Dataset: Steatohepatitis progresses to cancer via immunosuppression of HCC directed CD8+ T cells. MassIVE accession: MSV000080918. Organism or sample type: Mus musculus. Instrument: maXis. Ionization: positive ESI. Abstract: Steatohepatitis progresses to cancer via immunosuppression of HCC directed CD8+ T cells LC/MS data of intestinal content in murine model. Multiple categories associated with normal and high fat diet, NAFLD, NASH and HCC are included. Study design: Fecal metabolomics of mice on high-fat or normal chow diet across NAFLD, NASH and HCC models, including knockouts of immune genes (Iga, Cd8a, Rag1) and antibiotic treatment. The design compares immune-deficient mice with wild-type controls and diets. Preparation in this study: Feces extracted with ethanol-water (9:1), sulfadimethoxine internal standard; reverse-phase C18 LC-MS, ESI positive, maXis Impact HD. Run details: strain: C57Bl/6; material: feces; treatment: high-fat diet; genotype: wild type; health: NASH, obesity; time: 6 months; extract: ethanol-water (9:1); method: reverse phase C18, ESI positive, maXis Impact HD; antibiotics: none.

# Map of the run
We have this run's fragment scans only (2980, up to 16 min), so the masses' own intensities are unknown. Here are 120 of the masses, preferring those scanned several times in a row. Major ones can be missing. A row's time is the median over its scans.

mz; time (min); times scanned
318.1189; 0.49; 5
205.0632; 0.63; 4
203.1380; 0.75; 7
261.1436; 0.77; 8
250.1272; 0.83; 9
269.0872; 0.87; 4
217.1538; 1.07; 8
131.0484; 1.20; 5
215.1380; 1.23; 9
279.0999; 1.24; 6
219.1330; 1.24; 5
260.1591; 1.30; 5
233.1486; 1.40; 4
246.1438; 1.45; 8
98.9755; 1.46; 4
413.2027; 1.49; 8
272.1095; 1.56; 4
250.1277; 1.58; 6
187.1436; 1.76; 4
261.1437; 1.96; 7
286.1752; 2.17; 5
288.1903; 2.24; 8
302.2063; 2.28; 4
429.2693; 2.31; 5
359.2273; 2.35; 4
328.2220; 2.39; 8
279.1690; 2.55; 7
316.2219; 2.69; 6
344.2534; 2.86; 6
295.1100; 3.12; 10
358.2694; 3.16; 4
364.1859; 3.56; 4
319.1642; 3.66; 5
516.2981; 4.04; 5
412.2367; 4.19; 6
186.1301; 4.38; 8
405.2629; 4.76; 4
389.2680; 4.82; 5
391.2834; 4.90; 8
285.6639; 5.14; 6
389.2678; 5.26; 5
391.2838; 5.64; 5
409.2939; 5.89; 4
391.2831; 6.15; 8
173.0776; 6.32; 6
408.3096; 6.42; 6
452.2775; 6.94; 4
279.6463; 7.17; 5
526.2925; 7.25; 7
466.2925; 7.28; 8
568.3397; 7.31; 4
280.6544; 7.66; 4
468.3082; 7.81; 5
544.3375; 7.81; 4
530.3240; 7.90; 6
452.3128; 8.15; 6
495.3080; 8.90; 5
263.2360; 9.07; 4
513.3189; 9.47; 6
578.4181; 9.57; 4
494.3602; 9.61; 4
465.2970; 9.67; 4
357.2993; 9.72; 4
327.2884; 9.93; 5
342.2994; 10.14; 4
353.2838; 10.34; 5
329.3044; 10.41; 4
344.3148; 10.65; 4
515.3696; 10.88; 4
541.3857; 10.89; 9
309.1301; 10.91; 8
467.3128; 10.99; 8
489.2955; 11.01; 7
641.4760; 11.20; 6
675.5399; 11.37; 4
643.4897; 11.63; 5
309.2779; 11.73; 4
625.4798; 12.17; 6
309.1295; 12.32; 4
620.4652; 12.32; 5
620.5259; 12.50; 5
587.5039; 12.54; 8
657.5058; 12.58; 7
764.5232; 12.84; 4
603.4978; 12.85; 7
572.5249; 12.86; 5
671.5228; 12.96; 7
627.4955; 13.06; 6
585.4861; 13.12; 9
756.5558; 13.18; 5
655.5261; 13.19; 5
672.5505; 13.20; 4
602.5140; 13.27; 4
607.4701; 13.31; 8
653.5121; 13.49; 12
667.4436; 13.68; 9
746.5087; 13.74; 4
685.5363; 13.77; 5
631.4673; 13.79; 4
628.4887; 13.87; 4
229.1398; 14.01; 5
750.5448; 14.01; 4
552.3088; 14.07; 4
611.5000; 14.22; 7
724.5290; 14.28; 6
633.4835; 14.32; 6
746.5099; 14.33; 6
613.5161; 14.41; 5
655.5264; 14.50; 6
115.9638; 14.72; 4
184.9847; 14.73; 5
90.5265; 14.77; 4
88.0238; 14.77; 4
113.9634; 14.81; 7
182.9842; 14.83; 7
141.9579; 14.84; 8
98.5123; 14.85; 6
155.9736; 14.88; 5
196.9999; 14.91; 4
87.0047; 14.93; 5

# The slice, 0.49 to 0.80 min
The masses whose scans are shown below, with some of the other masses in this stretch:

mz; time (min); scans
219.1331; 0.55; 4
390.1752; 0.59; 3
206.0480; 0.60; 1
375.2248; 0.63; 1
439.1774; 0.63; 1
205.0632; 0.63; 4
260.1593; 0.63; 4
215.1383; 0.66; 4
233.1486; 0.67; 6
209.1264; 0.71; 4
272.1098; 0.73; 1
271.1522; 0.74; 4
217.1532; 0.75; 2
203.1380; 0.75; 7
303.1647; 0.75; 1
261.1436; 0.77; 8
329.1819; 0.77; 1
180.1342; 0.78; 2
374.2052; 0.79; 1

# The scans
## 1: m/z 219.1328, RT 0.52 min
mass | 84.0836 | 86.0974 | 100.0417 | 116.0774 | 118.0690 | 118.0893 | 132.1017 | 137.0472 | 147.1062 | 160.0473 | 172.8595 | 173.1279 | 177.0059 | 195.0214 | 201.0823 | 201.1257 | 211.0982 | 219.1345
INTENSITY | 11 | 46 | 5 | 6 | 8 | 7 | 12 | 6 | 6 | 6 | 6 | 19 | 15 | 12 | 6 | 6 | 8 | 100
Best ion formula, uncertain: C9H19N2O4+.

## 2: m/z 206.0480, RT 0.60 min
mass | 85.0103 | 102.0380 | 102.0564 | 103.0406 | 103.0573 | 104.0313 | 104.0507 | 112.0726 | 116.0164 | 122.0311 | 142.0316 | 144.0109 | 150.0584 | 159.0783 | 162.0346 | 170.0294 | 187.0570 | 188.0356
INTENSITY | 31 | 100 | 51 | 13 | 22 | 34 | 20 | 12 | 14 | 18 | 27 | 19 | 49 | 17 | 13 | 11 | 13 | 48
Best ion formula, uncertain: C7H12NO4S+.
Possible structures for C7H11NO4S [M+H]+ (probability): Dacisteine, CC(=O)NC(CSC(C)=O)C(=O)O, p=0.10 | not listed, p=0.90
Annotated peaks: m/z 85.0103 C4H5S+ | m/z 102.0380 C4H8NS+ | m/z 116.0164 C4H6NOS+ loss of C3H6O3 | m/z 142.0316 C6H8NOS+ loss of CH2O2 + H2O | m/z 144.0109 C5H6NO2S+ loss of C2H6O2 | m/z 150.0584 C5H12NO2S+ loss of C2O2 | m/z 188.0356 C7H10NO3S+ loss of H2O

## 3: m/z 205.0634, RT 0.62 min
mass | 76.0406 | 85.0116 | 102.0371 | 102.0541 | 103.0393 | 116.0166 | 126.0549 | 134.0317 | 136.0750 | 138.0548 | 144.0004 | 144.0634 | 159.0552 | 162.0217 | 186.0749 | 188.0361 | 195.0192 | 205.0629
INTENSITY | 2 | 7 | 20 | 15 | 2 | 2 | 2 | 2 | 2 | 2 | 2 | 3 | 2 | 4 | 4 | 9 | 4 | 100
C7H13N2O3S+; most likely C7H12N2O3S as [M+H]+. No structure assigned.
Annotated peaks: m/z 85.0116 C4H5S+ | m/z 102.0371 C4H8NS+ | m/z 102.0541 C4H8NO2+ | m/z 116.0166 C4H6NOS+ loss of C3H7NO2 | m/z 126.0549 C6H8NO2+ loss of CH5NOS | m/z 138.0548 C7H8NO2+ | m/z 162.0217 C5H8NO3S+ loss of C2H5N | m/z 188.0361 C7H10NO3S+ loss of NH3 | m/z 205.0629 precursor

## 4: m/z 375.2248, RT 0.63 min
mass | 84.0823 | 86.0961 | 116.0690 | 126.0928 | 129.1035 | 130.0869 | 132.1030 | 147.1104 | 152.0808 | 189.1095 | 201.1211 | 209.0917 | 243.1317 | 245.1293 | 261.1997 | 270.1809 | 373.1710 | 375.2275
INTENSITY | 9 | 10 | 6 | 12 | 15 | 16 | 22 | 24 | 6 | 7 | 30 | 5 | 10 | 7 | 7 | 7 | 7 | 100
By mass alone: 132.1030 C6H14NO2+, 130.0869 C6H12NO2+, 116.0690 C5H10NO2+, 86.0961 C5H12N+. Possible markers: 86.0961 (leucine or isoleucine immonium).

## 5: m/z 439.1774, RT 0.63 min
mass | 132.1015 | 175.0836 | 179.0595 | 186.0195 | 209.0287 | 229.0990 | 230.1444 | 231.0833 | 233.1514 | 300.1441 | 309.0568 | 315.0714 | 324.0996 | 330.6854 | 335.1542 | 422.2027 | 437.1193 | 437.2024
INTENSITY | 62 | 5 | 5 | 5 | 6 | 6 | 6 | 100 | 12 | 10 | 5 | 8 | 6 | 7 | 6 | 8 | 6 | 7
C16H32NaO12+; most likely C8H16O6 as [2M+Na]+. No structure assigned. Likely class: Organooxygen compounds. This ion alone may not settle the call.
Annotated peaks: m/z 209.0287 C6H9O8+ | m/z 231.0833 C8H16NaO6+

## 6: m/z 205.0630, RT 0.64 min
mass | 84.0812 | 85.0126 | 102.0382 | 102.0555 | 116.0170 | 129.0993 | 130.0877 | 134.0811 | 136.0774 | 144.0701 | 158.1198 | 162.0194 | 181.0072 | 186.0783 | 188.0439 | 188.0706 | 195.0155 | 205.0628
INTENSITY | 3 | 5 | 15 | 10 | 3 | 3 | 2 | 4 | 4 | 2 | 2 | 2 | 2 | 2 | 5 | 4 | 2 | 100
Best ion formula, uncertain: C7H13N2O3S+.

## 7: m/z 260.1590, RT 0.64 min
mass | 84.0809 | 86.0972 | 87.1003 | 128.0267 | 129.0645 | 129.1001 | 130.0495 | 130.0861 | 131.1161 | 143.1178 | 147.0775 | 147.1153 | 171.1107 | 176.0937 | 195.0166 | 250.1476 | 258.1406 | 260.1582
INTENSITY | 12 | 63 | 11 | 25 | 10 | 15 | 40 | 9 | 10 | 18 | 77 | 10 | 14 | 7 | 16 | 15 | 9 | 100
C11H22N3O4+; most likely C11H21N3O4 as [M+H]+. No structure assigned. Likely class: Carboxylic acids and derivatives. This scan alone may not settle the call.
Possible structures for C11H21N3O4 [M+H]+ (probability): leucyl-glutamine, CC(C)CC(N)C(=O)NC(CCC(N)=O)C(=O)O, p=0.11 | Leucyl-Gamma-glutamate, CC(C)CC(N)C(=O)NC(=O)CCC(N)C(=O)O, p=0.03 | CC(C)CC(N)C(=O)NC(CCC(=O)O)C(N)=O (in silico), p=0.03 | not listed, p=0.83
Annotated peaks: m/z 84.0809 C5H10N+ | m/z 86.0972 C5H12N+ | m/z 129.0645 C5H9N2O2+ | m/z 130.0495 C5H8NO3+ | m/z 130.0861 C6H12NO2+ | m/z 131.1161 C6H15N2O+ | m/z 143.1178 C7H15N2O+ | m/z 171.1107 C8H15N2O2+ loss of C3H7NO2 | m/z 260.1582 precursor

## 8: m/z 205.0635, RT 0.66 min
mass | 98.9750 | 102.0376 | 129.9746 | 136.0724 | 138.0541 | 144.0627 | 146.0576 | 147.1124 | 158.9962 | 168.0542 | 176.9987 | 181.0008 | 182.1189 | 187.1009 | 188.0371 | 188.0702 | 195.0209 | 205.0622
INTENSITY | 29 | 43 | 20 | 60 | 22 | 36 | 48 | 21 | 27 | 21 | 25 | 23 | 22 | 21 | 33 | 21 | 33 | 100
The ion is C7H13N2O3S+. This scan alone may not settle the call. Some main peaks are unassigned, so the spectrum may be mixed.

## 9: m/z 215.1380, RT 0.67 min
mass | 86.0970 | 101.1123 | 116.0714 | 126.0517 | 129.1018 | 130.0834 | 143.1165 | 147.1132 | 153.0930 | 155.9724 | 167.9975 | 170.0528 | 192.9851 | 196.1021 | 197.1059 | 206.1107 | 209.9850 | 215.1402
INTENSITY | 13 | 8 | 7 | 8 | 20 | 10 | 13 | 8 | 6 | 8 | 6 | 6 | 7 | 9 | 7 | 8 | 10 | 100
The ion is C10H19N2O3+. This scan alone may not settle the call.

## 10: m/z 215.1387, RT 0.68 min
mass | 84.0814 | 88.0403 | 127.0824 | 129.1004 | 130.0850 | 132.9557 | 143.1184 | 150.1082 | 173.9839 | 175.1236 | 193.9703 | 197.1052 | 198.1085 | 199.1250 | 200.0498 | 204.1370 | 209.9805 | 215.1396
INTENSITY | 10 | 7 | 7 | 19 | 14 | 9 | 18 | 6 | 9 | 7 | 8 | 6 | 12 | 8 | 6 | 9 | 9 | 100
Best ion formula, uncertain: C10H19N2O3+.

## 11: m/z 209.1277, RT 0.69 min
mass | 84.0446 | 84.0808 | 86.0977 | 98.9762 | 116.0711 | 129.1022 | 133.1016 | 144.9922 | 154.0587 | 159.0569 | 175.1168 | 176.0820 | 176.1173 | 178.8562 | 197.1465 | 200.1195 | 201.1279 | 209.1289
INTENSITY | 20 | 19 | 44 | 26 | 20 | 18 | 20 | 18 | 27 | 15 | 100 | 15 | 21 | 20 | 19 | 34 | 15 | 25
Best ion formula, uncertain: C11H17N2O2+. This ion alone may not settle the call. Some main peaks are unassigned, so the spectrum may be mixed.

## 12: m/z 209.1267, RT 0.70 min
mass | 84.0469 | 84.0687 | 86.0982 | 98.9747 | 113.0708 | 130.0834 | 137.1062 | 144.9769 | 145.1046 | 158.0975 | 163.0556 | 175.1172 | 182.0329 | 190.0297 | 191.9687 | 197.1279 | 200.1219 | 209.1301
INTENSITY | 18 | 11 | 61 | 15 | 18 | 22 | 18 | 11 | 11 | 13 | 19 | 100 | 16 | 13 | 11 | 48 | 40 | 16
By mass alone: 113.0708 C5H9N2O+.

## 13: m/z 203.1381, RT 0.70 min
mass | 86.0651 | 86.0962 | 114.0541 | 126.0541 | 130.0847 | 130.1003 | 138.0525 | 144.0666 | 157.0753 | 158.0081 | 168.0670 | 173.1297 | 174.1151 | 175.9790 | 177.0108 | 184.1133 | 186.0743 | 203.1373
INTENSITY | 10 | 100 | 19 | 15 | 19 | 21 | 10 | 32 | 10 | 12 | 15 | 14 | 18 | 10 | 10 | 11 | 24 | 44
C9H19N2O3+; most likely C9H18N2O3 as [M+H]+. No structure assigned.

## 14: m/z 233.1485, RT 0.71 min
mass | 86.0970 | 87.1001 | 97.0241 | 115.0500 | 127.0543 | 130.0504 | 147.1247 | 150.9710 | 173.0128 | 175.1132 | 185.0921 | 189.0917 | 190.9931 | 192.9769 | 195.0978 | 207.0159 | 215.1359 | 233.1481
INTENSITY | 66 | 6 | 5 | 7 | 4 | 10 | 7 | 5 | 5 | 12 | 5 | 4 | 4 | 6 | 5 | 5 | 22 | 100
C10H21N2O4+; most likely C10H20N2O4 as [M+H]+. No structure assigned. Likely class: Carboxylic acids and derivatives.
Annotated peaks: m/z 86.0970 C5H12N+ | m/z 115.0500 C4H7N2O2+ | m/z 127.0543 C10H7+ | m/z 130.0504 C5H8NO3+ | m/z 185.0921 C8H13N2O3+ | m/z 233.1481 precursor

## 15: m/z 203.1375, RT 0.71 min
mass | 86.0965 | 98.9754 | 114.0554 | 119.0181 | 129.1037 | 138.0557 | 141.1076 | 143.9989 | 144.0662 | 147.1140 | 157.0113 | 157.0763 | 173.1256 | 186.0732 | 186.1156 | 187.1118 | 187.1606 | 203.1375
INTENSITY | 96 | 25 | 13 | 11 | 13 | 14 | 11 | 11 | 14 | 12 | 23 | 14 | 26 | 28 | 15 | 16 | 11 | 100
Best ion formula, uncertain: C9H19N2O3+.

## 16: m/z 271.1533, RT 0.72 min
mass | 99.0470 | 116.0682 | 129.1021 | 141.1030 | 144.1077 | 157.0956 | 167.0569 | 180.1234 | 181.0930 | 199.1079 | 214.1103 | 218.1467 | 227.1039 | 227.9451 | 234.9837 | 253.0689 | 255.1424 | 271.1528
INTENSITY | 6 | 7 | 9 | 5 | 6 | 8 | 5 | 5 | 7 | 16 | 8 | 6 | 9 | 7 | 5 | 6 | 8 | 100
By mass alone: 141.1030 C7H13N2O+.

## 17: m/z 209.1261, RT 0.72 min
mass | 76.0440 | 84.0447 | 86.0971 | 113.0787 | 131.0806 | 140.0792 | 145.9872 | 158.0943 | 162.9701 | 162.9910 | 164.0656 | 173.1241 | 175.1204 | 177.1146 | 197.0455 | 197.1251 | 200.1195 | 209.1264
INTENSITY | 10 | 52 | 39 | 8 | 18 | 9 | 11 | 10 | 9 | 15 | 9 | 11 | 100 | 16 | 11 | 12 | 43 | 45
Precursor loses C6H6 to 131.0806. By mass alone: 86.0971 C5H12N+, 84.0447 C4H6NO+. Possible markers: 86.0971 (leucine or isoleucine immonium), 84.0447 (glutamate or glutamine fragment).

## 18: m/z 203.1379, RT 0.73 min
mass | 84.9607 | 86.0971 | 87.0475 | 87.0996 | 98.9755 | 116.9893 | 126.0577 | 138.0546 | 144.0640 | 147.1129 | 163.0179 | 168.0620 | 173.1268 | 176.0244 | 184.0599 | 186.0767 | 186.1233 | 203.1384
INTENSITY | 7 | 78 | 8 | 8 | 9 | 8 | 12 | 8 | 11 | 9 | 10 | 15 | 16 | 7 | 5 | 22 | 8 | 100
Best ion formula, uncertain: C9H19N2O3+. Likely class: Carboxylic acids and derivatives.
Annotated peaks: m/z 86.0971 C5H12N+ | m/z 144.0640 C6H10NO3+ loss of C3H9N | m/z 147.1129 C6H15N2O2+ loss of C3H4O | m/z 173.1268 C8H17N2O2+ loss of CH2O | m/z 203.1384 precursor

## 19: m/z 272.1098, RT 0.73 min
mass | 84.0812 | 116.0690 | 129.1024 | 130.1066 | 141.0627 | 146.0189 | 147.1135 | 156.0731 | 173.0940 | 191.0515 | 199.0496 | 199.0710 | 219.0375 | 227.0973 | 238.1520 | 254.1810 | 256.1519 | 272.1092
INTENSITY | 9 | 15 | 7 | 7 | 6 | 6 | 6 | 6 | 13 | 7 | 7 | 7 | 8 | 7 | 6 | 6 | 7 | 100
Best ion formula, uncertain: C10H19NNaO6+. This ion alone may not settle the call.

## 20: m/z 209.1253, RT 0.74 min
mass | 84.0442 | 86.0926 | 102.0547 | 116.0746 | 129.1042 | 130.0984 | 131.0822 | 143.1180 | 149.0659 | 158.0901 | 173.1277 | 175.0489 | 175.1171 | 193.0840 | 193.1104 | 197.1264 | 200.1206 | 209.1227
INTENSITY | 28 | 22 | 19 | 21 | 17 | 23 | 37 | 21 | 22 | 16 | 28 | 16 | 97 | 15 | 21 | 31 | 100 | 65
By mass alone: 102.0547 C4H8NO2+, 84.0442 C4H6NO+. Possible markers: 84.0442 (glutamate or glutamine fragment).

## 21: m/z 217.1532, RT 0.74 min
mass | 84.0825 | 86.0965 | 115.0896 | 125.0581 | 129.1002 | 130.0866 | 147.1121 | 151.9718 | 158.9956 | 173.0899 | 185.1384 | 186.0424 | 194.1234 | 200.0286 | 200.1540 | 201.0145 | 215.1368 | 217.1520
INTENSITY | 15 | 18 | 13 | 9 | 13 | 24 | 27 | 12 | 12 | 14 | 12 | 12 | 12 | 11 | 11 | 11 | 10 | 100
Best ion formula, uncertain: C10H21N2O3+. This scan alone may not settle the call.

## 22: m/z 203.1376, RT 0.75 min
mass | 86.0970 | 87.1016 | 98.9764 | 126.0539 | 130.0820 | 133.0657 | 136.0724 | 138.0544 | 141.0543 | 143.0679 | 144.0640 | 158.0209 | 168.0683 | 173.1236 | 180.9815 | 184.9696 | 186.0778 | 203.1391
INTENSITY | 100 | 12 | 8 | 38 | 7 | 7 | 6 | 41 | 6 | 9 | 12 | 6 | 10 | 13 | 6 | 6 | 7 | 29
C9H19N2O3+; most likely C9H18N2O3 as [M+H]+. No structure assigned.
Annotated peaks: m/z 86.0970 C5H12N+ | m/z 126.0539 C6H8NO2+ | m/z 144.0640 C6H10NO3+ loss of C3H9N | m/z 203.1391 precursor

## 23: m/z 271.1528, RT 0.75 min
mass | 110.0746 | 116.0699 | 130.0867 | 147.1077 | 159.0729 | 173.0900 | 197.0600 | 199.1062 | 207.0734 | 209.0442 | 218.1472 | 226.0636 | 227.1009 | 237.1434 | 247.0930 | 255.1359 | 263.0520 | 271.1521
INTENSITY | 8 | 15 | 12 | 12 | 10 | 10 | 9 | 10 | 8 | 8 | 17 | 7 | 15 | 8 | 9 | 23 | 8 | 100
Not annotated.

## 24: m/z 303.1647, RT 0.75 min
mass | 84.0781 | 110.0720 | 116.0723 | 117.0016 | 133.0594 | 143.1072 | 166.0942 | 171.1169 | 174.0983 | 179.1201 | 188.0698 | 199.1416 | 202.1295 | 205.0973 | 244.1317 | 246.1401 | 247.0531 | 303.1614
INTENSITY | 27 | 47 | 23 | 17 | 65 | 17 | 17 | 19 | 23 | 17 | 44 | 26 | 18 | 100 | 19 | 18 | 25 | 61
By mass alone: 171.1169 C13H15+, 143.1072 C8H15O2+.

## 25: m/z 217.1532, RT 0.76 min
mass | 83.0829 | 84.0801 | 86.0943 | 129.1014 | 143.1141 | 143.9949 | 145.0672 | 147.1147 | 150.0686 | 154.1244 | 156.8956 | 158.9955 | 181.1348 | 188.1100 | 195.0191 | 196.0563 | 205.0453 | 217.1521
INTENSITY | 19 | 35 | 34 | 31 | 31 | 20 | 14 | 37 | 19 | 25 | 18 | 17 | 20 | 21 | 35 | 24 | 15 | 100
Best ion formula, uncertain: C10H21N2O3+. This scan alone may not settle the call. Some main peaks are unassigned, so the spectrum may be mixed.

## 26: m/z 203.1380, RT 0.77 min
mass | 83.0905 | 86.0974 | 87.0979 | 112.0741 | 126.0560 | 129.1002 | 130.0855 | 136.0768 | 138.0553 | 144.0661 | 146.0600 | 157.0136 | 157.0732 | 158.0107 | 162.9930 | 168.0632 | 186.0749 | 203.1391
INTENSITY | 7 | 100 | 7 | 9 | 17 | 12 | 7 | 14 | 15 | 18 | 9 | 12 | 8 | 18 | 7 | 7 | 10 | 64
Best ion formula, uncertain: C9H19N2O3+.
Annotated peaks: m/z 86.0974 C5H12N+ | m/z 112.0741 C6H10NO+ loss of C3H9NO2 | m/z 130.0855 C6H12NO2+ loss of C3H7NO | m/z 144.0661 C6H10NO3+ loss of C3H9N | m/z 203.1391 precursor

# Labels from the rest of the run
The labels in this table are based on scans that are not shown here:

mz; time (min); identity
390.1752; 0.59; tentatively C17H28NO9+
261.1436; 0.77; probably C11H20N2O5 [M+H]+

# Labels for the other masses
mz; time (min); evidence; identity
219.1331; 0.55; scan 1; tentatively C9H19N2O4+
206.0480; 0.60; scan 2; tentatively C7H12NO4S+
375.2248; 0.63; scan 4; not assigned
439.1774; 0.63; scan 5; probably C8H16O6 [2M+Na]+
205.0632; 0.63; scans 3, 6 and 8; probably C7H12N2O3S [M+H]+
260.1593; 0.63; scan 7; probably C11H21N3O4 [M+H]+
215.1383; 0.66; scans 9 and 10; probably C10H19N2O3+
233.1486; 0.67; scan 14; probably C10H20N2O4 [M+H]+
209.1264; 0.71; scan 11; tentatively C11H17N2O2+ (the spectrum may be mixed)
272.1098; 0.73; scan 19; tentatively C10H19NNaO6+
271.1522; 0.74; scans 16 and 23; not assigned
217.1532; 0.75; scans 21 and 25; tentatively C10H21N2O3+
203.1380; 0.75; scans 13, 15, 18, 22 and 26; probably C9H18N2O3 [M+H]+
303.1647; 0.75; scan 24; not assigned
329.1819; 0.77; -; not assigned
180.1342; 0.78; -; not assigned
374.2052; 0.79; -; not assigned